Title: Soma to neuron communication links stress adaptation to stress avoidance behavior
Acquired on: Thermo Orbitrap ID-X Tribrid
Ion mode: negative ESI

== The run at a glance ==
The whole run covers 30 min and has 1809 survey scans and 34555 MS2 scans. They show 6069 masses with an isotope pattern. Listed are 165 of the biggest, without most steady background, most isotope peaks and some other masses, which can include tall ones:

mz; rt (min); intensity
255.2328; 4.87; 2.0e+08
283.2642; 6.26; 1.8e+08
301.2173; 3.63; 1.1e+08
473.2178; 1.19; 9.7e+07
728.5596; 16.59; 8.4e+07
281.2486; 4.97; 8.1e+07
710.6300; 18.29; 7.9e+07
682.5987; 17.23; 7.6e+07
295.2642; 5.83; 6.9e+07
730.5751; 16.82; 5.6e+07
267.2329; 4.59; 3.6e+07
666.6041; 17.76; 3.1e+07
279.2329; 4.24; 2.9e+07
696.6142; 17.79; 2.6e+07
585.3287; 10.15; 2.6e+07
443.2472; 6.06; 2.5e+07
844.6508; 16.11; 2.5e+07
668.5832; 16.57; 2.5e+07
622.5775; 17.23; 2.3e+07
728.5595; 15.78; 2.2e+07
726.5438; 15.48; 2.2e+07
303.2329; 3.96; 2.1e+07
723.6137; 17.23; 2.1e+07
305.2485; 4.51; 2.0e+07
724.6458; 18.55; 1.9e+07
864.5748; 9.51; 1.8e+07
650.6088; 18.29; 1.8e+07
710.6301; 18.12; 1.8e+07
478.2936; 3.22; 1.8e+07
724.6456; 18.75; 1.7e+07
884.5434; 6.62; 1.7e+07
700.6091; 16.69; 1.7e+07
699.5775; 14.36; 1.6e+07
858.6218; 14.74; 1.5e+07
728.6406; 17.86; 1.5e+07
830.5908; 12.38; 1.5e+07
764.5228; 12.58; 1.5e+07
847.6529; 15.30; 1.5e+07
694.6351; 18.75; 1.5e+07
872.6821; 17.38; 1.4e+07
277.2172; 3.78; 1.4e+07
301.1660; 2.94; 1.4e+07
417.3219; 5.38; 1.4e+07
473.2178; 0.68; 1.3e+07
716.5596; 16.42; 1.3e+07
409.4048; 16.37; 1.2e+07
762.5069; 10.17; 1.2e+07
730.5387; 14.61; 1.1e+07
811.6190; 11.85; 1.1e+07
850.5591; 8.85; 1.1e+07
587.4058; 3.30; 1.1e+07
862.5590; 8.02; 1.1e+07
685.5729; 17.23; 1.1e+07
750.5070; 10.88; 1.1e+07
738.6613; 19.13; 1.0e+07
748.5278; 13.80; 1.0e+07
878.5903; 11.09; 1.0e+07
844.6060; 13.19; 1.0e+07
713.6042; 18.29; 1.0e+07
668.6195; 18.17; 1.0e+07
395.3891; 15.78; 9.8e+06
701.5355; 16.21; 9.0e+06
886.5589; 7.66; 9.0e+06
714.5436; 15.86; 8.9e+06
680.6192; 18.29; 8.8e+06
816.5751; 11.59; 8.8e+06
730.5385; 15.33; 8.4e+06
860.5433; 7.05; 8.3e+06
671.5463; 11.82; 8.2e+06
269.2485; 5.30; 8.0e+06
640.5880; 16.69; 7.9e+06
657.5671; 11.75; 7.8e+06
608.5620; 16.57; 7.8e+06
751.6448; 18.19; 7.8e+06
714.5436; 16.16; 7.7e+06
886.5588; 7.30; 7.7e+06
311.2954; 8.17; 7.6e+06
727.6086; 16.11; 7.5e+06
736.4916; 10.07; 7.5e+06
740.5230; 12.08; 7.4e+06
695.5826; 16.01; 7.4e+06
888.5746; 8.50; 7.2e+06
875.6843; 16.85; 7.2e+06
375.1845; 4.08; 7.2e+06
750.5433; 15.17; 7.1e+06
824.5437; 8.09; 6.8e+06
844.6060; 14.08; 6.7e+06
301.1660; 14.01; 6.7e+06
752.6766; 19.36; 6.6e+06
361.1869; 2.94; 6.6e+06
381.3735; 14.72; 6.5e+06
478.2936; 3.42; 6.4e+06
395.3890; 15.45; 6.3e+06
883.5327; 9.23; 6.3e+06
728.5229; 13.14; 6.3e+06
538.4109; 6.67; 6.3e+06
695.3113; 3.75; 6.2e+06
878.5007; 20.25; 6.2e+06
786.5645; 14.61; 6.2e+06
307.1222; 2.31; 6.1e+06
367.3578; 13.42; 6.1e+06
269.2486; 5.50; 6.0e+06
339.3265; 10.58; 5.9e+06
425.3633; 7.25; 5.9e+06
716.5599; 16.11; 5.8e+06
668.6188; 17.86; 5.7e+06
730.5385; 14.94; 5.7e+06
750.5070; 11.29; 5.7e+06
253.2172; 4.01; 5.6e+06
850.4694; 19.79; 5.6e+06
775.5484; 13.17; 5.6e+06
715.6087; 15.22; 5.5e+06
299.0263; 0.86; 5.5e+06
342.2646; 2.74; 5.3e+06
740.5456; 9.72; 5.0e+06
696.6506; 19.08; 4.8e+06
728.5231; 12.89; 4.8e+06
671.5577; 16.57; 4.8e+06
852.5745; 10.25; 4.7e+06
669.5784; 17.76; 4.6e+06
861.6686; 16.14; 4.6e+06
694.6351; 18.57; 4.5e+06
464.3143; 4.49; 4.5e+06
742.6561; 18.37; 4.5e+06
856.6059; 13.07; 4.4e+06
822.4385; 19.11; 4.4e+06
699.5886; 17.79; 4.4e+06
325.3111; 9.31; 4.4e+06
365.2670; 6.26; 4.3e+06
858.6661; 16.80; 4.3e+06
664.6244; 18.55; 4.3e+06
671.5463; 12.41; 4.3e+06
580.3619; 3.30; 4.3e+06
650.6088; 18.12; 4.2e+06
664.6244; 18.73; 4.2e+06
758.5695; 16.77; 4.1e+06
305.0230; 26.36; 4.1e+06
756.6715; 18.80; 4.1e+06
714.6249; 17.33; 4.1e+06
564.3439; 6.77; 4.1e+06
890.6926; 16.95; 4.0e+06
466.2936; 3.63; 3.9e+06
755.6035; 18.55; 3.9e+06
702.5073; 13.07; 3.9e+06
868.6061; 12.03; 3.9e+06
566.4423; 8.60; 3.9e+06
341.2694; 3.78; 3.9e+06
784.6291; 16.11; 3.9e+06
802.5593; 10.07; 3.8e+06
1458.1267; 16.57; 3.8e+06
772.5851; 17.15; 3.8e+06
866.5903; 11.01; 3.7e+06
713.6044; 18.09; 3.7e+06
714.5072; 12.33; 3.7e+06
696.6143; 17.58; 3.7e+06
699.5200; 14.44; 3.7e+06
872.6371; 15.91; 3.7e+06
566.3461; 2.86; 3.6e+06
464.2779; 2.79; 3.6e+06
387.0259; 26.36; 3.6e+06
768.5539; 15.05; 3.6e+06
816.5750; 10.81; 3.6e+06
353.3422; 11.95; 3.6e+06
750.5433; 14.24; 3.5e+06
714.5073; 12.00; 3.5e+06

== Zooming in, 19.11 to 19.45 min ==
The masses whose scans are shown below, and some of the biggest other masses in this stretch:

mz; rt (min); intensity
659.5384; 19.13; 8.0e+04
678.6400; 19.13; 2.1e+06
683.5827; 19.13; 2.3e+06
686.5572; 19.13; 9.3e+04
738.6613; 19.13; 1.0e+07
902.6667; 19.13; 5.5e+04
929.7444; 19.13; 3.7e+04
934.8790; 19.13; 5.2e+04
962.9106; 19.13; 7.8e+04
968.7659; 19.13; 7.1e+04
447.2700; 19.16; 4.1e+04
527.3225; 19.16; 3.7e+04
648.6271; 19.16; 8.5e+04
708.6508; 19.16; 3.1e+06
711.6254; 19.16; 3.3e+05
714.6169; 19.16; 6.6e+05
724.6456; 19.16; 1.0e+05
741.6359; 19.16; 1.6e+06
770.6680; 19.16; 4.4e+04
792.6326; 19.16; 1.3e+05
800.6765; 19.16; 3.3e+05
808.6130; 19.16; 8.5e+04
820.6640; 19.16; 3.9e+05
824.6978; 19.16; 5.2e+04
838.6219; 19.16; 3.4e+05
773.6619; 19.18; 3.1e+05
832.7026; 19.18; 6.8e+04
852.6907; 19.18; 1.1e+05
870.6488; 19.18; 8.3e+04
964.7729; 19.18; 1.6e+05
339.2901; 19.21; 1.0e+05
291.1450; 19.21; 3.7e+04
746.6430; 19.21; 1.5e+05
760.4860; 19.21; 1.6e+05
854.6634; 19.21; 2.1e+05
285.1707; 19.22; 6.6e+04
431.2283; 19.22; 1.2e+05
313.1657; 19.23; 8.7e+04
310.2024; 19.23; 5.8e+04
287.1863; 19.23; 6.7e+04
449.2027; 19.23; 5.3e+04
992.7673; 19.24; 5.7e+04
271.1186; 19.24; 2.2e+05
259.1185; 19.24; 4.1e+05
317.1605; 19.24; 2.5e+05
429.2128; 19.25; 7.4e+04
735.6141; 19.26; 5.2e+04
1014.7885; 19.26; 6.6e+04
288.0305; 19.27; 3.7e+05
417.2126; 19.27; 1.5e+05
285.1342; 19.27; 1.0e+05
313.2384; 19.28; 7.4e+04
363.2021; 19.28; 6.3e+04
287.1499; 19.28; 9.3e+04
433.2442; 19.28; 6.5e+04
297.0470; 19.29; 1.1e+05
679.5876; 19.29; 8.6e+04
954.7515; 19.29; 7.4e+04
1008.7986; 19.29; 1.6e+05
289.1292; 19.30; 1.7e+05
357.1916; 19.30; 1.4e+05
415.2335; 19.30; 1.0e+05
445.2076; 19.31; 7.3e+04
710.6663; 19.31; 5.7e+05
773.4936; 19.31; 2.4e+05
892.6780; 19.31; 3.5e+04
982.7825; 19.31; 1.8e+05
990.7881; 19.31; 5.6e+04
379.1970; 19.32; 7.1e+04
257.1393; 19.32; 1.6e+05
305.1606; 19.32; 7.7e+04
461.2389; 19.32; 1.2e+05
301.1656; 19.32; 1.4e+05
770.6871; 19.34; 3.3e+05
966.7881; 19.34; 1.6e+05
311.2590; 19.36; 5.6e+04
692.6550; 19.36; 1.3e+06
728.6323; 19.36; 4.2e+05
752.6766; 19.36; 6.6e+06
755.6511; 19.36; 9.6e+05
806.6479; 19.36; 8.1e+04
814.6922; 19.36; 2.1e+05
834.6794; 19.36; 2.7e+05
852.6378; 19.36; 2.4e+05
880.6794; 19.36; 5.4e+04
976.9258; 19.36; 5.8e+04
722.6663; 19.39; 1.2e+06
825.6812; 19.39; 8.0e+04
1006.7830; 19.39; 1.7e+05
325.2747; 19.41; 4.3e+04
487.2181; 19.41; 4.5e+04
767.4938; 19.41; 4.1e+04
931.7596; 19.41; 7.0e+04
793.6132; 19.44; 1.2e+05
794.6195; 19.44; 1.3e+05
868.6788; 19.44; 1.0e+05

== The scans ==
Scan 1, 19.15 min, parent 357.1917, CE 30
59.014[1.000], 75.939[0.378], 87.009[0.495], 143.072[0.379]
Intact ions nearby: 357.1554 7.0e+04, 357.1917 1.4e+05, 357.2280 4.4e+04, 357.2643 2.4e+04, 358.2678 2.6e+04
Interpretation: Composition C18H29O7-; not identified further. This scan alone may not settle the call.
Peak formulas, by exact mass:
  143.072 = C7H11O3-
  87.009 = C3H3O3-
  59.014 = C2H3O2-

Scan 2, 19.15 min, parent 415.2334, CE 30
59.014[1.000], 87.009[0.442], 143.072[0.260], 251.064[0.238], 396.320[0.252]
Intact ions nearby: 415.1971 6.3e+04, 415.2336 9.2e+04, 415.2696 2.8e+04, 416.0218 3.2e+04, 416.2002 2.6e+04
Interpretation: Tentative composition C21H35O8-. The spectrum may be mixed.
Peak formulas, by exact mass:
  143.072 = C7H11O3-
  87.009 = C3H3O3-
  59.014 = C2H3O2-

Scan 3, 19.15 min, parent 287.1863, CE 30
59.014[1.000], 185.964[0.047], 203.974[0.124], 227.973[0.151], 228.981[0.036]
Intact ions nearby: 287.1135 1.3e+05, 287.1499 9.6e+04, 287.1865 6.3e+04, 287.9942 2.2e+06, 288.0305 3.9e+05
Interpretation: Tentative composition C15H27O5-. This ion alone may not settle the call. The spectrum may be mixed.
Peak formulas, by exact mass:
  59.014 = C2H3O2-

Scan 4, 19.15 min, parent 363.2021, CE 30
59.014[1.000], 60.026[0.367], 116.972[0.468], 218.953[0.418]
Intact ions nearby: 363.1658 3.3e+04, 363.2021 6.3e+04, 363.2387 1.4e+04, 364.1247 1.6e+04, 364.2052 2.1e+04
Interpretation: Composition C17H31O8-; not identified further. This scan alone may not settle the call. Much of the strong signal is not assigned to this ion.

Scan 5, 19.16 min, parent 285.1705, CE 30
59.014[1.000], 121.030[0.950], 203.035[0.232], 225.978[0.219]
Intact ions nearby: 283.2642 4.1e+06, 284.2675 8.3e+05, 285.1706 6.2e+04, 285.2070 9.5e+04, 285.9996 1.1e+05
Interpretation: Tentative composition C15H25O5-. The spectrum may be mixed.
Peak formulas, by exact mass:
  121.030 = C7H5O2-
  59.014 = C2H3O2-

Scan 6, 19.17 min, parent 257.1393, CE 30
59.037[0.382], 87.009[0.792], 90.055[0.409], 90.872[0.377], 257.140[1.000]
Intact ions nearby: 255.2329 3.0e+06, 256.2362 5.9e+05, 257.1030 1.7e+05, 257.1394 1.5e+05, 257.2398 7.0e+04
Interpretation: Tentative composition C13H21O5-. This scan alone may not settle the call. The spectrum may be mixed.

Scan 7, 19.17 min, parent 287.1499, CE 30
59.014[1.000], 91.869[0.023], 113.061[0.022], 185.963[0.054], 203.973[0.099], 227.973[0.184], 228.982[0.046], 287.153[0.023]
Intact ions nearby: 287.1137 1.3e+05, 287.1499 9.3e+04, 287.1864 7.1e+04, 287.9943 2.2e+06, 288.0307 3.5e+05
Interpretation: Tentative composition C14H23O6-. The spectrum may be mixed.
Peak formulas, by exact mass:
  287.153 = precursor
  59.014 = C2H3O2-

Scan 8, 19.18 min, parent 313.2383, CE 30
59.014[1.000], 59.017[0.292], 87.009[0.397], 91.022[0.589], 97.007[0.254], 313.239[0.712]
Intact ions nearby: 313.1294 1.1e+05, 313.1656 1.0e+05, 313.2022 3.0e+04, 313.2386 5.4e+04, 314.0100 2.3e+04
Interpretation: Tentative composition C18H33O4-. The spectrum may be mixed.
Peak formulas, by exact mass:
  313.239 = precursor
  87.009 = C3H3O3-
  59.014 = C2H3O2-

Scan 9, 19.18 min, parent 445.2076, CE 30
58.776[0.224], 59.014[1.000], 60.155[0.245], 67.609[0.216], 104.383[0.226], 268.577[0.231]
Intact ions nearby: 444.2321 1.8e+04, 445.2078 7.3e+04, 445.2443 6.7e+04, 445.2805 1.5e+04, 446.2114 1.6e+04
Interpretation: Tentative composition C21H33O10-. This ion alone may not settle the call. The spectrum may be mixed.

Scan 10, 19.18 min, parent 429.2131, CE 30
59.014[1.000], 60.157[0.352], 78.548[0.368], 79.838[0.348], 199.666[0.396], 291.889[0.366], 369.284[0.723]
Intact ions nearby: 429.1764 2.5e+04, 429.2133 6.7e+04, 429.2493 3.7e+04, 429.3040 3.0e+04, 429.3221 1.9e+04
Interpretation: Tentative composition C21H33O9-. This ion alone may not settle the call. Much of the strong signal is not assigned to this ion. The spectrum may be mixed.

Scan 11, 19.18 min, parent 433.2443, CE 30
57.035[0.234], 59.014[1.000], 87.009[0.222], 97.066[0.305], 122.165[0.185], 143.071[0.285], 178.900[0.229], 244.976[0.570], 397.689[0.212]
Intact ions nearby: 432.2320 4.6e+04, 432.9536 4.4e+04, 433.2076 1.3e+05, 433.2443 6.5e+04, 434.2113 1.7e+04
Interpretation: Tentative composition C21H37O9-. This ion alone may not settle the call. The spectrum may be mixed.
Peak formulas, by exact mass:
  143.071 = C7H11O3-
  97.066 = C6H9O-
  87.009 = C3H3O3-
  59.014 = C2H3O2-
  57.035 = C3H5O-

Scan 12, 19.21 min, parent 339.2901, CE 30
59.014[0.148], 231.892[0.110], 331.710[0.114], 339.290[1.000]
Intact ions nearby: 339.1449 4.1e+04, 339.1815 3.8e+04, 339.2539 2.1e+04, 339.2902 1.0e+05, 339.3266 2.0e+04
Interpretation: Tentative composition C21H39O3-. This scan alone may not settle the call. The spectrum may be mixed.

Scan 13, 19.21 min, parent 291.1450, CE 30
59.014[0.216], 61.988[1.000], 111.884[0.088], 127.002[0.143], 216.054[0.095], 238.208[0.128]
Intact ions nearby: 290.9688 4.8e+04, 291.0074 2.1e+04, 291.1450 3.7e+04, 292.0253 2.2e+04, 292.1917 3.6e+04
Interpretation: Tentative composition C13H23O7-. This ion alone may not settle the call. Much of the strong signal is not assigned to this ion. The spectrum may be mixed.

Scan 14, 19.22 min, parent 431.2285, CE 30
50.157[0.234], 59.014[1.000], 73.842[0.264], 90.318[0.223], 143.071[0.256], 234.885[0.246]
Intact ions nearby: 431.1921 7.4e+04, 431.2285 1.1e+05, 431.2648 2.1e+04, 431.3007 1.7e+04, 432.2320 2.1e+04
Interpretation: Tentative composition C21H35O9-. This scan alone may not settle the call. The spectrum may be mixed.
Peak formulas, by exact mass:
  143.071 = C7H11O3-
  59.014 = C2H3O2-

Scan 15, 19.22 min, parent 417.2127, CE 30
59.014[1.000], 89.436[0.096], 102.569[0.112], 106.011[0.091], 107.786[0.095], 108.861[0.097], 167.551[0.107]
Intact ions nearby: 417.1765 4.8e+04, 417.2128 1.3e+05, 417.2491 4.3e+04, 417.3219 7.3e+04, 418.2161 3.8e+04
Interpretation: Tentative composition C20H33O9-. This scan alone may not settle the call. The spectrum may be mixed.
Peak formulas, by exact mass:
  59.014 = C2H3O2-

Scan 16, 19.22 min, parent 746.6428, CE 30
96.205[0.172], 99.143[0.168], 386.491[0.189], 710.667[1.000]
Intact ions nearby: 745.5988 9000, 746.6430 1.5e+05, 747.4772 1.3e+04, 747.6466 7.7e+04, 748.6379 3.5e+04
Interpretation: A weak lead: Cer 44:0;O4, C44H89NO5, [M+Cl]-. This ion alone may not settle the call.
Peak formulas, by exact mass:
  710.667 = C44H88NO5- (HCl lost)

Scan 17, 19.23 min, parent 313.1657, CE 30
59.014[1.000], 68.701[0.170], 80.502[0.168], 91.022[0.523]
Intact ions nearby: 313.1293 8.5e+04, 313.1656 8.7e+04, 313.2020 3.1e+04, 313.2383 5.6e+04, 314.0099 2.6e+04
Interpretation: Tentative composition C16H25O6-. This scan alone may not settle the call. The spectrum may be mixed.
Peak formulas, by exact mass:
  59.014 = C2H3O2-

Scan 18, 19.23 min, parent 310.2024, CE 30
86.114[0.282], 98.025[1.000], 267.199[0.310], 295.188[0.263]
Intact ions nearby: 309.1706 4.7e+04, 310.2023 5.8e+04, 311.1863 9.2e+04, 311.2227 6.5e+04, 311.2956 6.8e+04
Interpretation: Tentative composition C17H28NO4-. This scan alone may not settle the call.
Peak formulas, by exact mass:
  98.025 = C4H4NO2-

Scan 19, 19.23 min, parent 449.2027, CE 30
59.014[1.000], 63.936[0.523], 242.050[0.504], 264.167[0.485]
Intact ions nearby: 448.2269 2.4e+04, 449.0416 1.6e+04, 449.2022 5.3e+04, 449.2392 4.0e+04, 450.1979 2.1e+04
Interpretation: Tentative composition C20H33O11-. This ion alone may not settle the call. Much of the strong signal is not assigned to this ion. The spectrum may be mixed.

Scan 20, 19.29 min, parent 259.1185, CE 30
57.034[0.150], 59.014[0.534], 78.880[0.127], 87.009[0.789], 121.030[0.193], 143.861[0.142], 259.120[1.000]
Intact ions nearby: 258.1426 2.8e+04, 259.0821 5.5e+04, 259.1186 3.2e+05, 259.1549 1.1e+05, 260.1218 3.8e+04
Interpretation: Composition C12H19O6-; not identified further.
Peak formulas, by exact mass:
  259.120 = precursor
  121.030 = C7H5O2-
  87.009 = C3H3O3-
  59.014 = C2H3O2-
  57.034 = C3H5O-

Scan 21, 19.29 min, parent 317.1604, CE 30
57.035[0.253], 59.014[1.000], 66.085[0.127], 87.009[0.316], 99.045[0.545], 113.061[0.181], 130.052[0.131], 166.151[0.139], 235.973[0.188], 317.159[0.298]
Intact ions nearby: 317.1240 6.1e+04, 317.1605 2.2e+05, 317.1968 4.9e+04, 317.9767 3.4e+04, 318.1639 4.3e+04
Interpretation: Composition C15H25O7-; not identified further.
Peak formulas, by exact mass:
  317.159 = precursor
  113.061 = C6H9O2-
  99.045 = C5H7O2-
  87.009 = C3H3O3-
  59.014 = C2H3O2-
  57.035 = C3H5O-

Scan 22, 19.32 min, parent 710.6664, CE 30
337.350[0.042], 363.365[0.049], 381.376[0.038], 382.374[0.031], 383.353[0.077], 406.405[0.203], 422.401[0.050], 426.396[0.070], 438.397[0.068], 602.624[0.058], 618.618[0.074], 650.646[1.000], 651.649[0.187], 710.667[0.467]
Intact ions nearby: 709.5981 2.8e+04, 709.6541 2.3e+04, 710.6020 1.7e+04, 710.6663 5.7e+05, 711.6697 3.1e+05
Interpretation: [M+CH3COO]- of Cer 42:0;O2, C42H85NO3.
Peak formulas, by exact mass:
  710.667 = precursor
  650.646 = C42H84NO3- (C2H4O2 lost)
  618.618 = C41H80NO2- (C3H8O3 lost)
  602.624 = C41H80NO-
  426.396 = C26H52NO3-
  422.401 = C27H52NO2-
  406.405 = C27H52NO-
  383.353 = C24H47O3-

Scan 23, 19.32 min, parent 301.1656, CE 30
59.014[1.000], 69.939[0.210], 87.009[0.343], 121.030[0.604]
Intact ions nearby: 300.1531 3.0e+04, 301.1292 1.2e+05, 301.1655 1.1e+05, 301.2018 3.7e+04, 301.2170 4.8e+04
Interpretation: Composition C15H25O6-; not identified further.
Peak formulas, by exact mass:
  121.030 = C7H5O2-
  87.009 = C3H3O3-
  59.014 = C2H3O2-

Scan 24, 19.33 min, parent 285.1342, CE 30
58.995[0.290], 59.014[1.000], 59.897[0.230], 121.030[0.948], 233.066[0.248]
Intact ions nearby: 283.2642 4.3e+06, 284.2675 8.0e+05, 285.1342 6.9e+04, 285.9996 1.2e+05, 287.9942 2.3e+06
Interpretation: Composition C14H21O6-; not identified further.
Peak formulas, by exact mass:
  121.030 = C7H5O2-
  59.014 = C2H3O2-

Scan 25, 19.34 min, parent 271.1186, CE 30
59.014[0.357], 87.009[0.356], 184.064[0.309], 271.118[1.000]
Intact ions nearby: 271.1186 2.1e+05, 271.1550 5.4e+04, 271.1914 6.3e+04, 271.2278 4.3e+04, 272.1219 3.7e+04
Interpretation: Tentative composition C13H19O6-.
Peak formulas, by exact mass:
  271.118 = precursor
  87.009 = C3H3O3-
  59.014 = C2H3O2-

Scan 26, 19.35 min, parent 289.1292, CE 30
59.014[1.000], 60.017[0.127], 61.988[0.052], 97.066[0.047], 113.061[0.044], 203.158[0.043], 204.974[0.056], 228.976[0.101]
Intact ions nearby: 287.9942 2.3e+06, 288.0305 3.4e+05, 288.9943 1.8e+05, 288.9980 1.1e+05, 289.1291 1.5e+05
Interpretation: Composition C13H21O7-; not identified further. This ion alone may not settle the call.
Peak formulas, by exact mass:
  113.061 = C6H9O2-
  97.066 = C6H9O-
  59.014 = C2H3O2-

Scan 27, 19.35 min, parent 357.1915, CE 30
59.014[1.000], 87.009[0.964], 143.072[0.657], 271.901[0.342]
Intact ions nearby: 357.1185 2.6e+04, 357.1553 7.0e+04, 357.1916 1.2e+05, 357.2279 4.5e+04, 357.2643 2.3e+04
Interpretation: Composition C18H29O7-; not identified further.
Peak formulas, by exact mass:
  143.072 = C7H11O3-
  87.009 = C3H3O3-
  59.014 = C2H3O2-

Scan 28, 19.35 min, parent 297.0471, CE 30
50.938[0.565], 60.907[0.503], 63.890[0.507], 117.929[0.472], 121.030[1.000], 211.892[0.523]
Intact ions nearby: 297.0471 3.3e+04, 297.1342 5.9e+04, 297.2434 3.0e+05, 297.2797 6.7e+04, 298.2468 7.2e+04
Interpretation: Likely inorganic or metal-containing ion. The spectrum may be mixed.

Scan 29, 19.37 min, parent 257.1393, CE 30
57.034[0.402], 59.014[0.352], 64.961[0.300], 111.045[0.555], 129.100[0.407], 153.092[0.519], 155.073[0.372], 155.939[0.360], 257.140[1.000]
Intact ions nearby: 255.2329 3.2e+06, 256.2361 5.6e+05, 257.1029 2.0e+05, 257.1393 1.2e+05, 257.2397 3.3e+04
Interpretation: Composition C13H21O5-; not identified further. This scan alone may not settle the call. The spectrum may be mixed.
Peak formulas, by exact mass:
  257.140 = precursor
  153.092 = C9H13O2-
  111.045 = C6H7O2-
  59.014 = C2H3O2-
  57.034 = C3H5O-

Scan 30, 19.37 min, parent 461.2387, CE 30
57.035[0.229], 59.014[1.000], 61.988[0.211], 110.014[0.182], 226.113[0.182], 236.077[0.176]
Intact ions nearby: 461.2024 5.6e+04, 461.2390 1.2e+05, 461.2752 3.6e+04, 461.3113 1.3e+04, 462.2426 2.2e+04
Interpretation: Tentative composition C22H37O10-.
Peak formulas, by exact mass:
  59.014 = C2H3O2-
  57.035 = C3H5O-

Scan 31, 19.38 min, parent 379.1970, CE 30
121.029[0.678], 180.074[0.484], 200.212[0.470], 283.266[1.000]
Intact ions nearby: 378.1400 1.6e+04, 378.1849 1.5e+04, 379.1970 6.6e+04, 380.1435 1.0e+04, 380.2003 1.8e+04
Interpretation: Tentative composition C17H31O9-. This scan alone may not settle the call. Much of the strong signal is not assigned to this ion.

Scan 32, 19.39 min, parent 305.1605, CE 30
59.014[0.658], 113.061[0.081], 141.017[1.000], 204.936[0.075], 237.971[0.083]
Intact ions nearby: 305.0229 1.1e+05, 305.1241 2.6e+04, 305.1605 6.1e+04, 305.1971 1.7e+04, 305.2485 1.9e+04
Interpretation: Tentative composition C14H25O7-. This scan alone may not settle the call. Much of the strong signal is not assigned to this ion. The spectrum may be mixed.

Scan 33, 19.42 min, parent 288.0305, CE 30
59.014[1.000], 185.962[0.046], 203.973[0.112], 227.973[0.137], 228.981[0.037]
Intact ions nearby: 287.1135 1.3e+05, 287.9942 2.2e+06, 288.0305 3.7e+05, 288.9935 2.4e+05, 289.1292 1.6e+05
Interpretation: Formula candidates: C11H12Cl2N3O2-, score 0.10. The spectrum may be mixed.

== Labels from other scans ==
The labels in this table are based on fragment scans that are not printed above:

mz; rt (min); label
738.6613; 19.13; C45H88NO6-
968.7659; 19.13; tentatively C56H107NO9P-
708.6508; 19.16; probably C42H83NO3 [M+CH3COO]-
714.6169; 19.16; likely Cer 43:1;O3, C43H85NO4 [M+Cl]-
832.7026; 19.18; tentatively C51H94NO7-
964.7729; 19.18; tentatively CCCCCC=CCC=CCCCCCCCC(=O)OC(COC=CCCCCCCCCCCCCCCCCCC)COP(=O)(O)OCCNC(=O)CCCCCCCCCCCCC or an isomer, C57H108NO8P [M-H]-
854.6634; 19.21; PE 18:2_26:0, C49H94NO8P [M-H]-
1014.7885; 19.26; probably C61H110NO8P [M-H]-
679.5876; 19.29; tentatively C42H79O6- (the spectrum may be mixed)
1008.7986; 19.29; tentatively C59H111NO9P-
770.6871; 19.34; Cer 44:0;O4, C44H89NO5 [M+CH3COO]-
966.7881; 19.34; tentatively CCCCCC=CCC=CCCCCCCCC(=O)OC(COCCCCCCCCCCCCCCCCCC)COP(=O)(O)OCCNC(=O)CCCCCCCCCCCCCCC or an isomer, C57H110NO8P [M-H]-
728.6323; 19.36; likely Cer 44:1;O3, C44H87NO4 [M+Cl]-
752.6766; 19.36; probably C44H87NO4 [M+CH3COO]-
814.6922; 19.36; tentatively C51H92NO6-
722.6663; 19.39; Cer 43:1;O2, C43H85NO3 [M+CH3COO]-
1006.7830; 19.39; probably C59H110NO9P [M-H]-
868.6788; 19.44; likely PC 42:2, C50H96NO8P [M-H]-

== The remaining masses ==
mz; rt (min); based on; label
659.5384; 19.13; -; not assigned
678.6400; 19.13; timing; probably [M-H]- of the molecule that gives 714.6169 (likely Cer 43:1;O3)
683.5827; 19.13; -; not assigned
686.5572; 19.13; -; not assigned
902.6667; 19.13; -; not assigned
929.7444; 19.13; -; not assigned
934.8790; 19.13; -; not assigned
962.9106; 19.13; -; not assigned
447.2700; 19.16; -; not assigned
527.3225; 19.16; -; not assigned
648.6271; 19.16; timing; probably [M-H]- of the molecule that gives 708.6508 (C42H83NO3)
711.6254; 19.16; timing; probably [M+NO3]- of the molecule that gives 708.6508 (C42H83NO3)
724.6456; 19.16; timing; probably [M+HCOO]- of the molecule that gives 714.6169 (likely Cer 43:1;O3)
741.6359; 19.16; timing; probably [M+NO3]- of the molecule that gives 714.6169 (likely Cer 43:1;O3)
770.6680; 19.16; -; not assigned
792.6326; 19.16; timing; probably [M+CF3COO]- of the molecule that gives 714.6169 (likely Cer 43:1;O3)
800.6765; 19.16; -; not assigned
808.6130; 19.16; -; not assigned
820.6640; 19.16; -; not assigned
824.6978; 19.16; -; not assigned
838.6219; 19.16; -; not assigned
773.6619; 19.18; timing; probably [M+NO3]- of the molecule that gives 746.6430 (tentatively Cer 44:0;O4)
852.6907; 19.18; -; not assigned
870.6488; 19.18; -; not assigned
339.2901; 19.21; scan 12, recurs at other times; tentatively C21H39O3- (the spectrum may be mixed) (perhaps background, or a peak's tail)
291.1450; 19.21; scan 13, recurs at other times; tentatively C13H23O7- (the spectrum may be mixed) (perhaps background, or a peak's tail)
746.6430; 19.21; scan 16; tentatively Cer 44:0;O4, C44H89NO5 [M+Cl]-
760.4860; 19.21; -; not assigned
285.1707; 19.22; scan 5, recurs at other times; tentatively C15H25O5- (the spectrum may be mixed) (perhaps background, or a peak's tail)
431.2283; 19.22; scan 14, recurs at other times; tentatively C21H35O9- (the spectrum may be mixed) (perhaps background, or a peak's tail)
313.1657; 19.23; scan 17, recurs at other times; tentatively C16H25O6- (the spectrum may be mixed) (perhaps background, or a peak's tail)
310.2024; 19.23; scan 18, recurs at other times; tentatively C17H28NO4- (perhaps background, or a peak's tail)
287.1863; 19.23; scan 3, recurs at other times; tentatively C15H27O5- (the spectrum may be mixed) (perhaps background, or a peak's tail)
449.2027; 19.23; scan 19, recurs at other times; tentatively C20H33O11- (the spectrum may be mixed) (perhaps background, or a peak's tail)
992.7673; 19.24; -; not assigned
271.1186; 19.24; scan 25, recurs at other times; tentatively C13H19O6- (perhaps background, or a peak's tail)
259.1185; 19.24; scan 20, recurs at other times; C12H19O6- (perhaps background, or a peak's tail)
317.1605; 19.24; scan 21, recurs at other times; C15H25O7- (perhaps background, or a peak's tail)
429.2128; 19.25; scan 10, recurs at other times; tentatively C21H33O9- (the spectrum may be mixed) (perhaps background, or a peak's tail)
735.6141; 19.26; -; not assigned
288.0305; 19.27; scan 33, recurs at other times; not assigned (perhaps background, or a peak's tail)
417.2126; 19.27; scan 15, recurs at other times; tentatively C20H33O9- (the spectrum may be mixed) (perhaps background, or a peak's tail)
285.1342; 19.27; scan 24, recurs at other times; C14H21O6- (perhaps background, or a peak's tail)
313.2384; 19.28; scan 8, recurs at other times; tentatively C18H33O4- (the spectrum may be mixed) (perhaps background, or a peak's tail)
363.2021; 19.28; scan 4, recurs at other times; probably C17H31O8- (the spectrum may be mixed) (perhaps background, or a peak's tail)
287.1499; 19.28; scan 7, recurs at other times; tentatively C14H23O6- (the spectrum may be mixed) (perhaps background, or a peak's tail)
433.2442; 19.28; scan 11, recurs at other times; tentatively C21H37O9- (the spectrum may be mixed) (perhaps background, or a peak's tail)
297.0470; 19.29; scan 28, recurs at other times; probably an inorganic or metal-containing ion (perhaps background, or a peak's tail)
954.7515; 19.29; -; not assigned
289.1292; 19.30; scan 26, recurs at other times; probably C13H21O7- (perhaps background, or a peak's tail)
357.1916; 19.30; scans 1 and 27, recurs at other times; probably C18H29O7- (perhaps background, or a peak's tail)
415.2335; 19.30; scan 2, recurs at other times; tentatively C21H35O8- (the spectrum may be mixed) (perhaps background, or a peak's tail)
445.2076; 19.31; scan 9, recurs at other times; tentatively C21H33O10- (the spectrum may be mixed) (perhaps background, or a peak's tail)
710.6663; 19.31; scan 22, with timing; Cer 42:0;O2, C42H85NO3 [M+CH3COO]-, though it may just be [M-H]- of the molecule that gives 770.6871 (Cer 44:0;O4)
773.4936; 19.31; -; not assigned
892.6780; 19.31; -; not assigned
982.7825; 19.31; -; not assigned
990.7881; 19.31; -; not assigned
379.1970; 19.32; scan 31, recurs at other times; tentatively C17H31O9- (the spectrum may be mixed) (perhaps background, or a peak's tail)
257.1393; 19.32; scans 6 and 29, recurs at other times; tentatively C13H21O5- (the spectrum may be mixed) (perhaps background, or a peak's tail)
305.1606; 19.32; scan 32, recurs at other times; tentatively C14H25O7- (the spectrum may be mixed) (perhaps background, or a peak's tail)
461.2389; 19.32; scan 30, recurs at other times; tentatively C22H37O10- (perhaps background, or a peak's tail)
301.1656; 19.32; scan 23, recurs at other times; C15H25O6- (perhaps background, or a peak's tail)
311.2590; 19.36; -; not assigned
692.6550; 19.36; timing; probably [M-H]- of the molecule that gives 728.6323 (likely Cer 44:1;O3)
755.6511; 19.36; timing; probably [M+NO3]- of the molecule that gives 728.6323 (likely Cer 44:1;O3)
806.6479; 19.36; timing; probably [M+CF3COO]- of the molecule that gives 728.6323 (likely Cer 44:1;O3)
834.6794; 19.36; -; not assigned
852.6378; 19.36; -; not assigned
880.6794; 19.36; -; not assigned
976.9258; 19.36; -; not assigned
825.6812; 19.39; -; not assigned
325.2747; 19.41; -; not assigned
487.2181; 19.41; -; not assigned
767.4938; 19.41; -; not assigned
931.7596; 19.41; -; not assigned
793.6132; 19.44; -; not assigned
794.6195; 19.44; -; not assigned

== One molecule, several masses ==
- At 19.16 min, 5 masses probably come from one molecule, likely Cer 43:1;O3 (C43H85NO4): 714.6169 [M+Cl]-, 678.6400 [M-H]-, 724.6456 [M+HCOO]-, 741.6359 [M+NO3]- and 792.6326 [M+CF3COO]-.
- At 19.16 min, 3 masses probably come from one molecule, C42H83NO3: 708.6508 [M+CH3COO]-, 648.6271 [M-H]- and 711.6254 [M+NO3]-.
- At 19.21 min, 2 masses probably come from one molecule, tentatively Cer 44:0;O4 (C44H89NO5): 746.6430 [M+Cl]- and 773.6619 [M+NO3]-.
- At 19.36 min, 4 masses probably come from one molecule, likely Cer 44:1;O3 (C44H87NO4): 728.6323 [M+Cl]-, 692.6550 [M-H]-, 755.6511 [M+NO3]- and 806.6479 [M+CF3COO]-.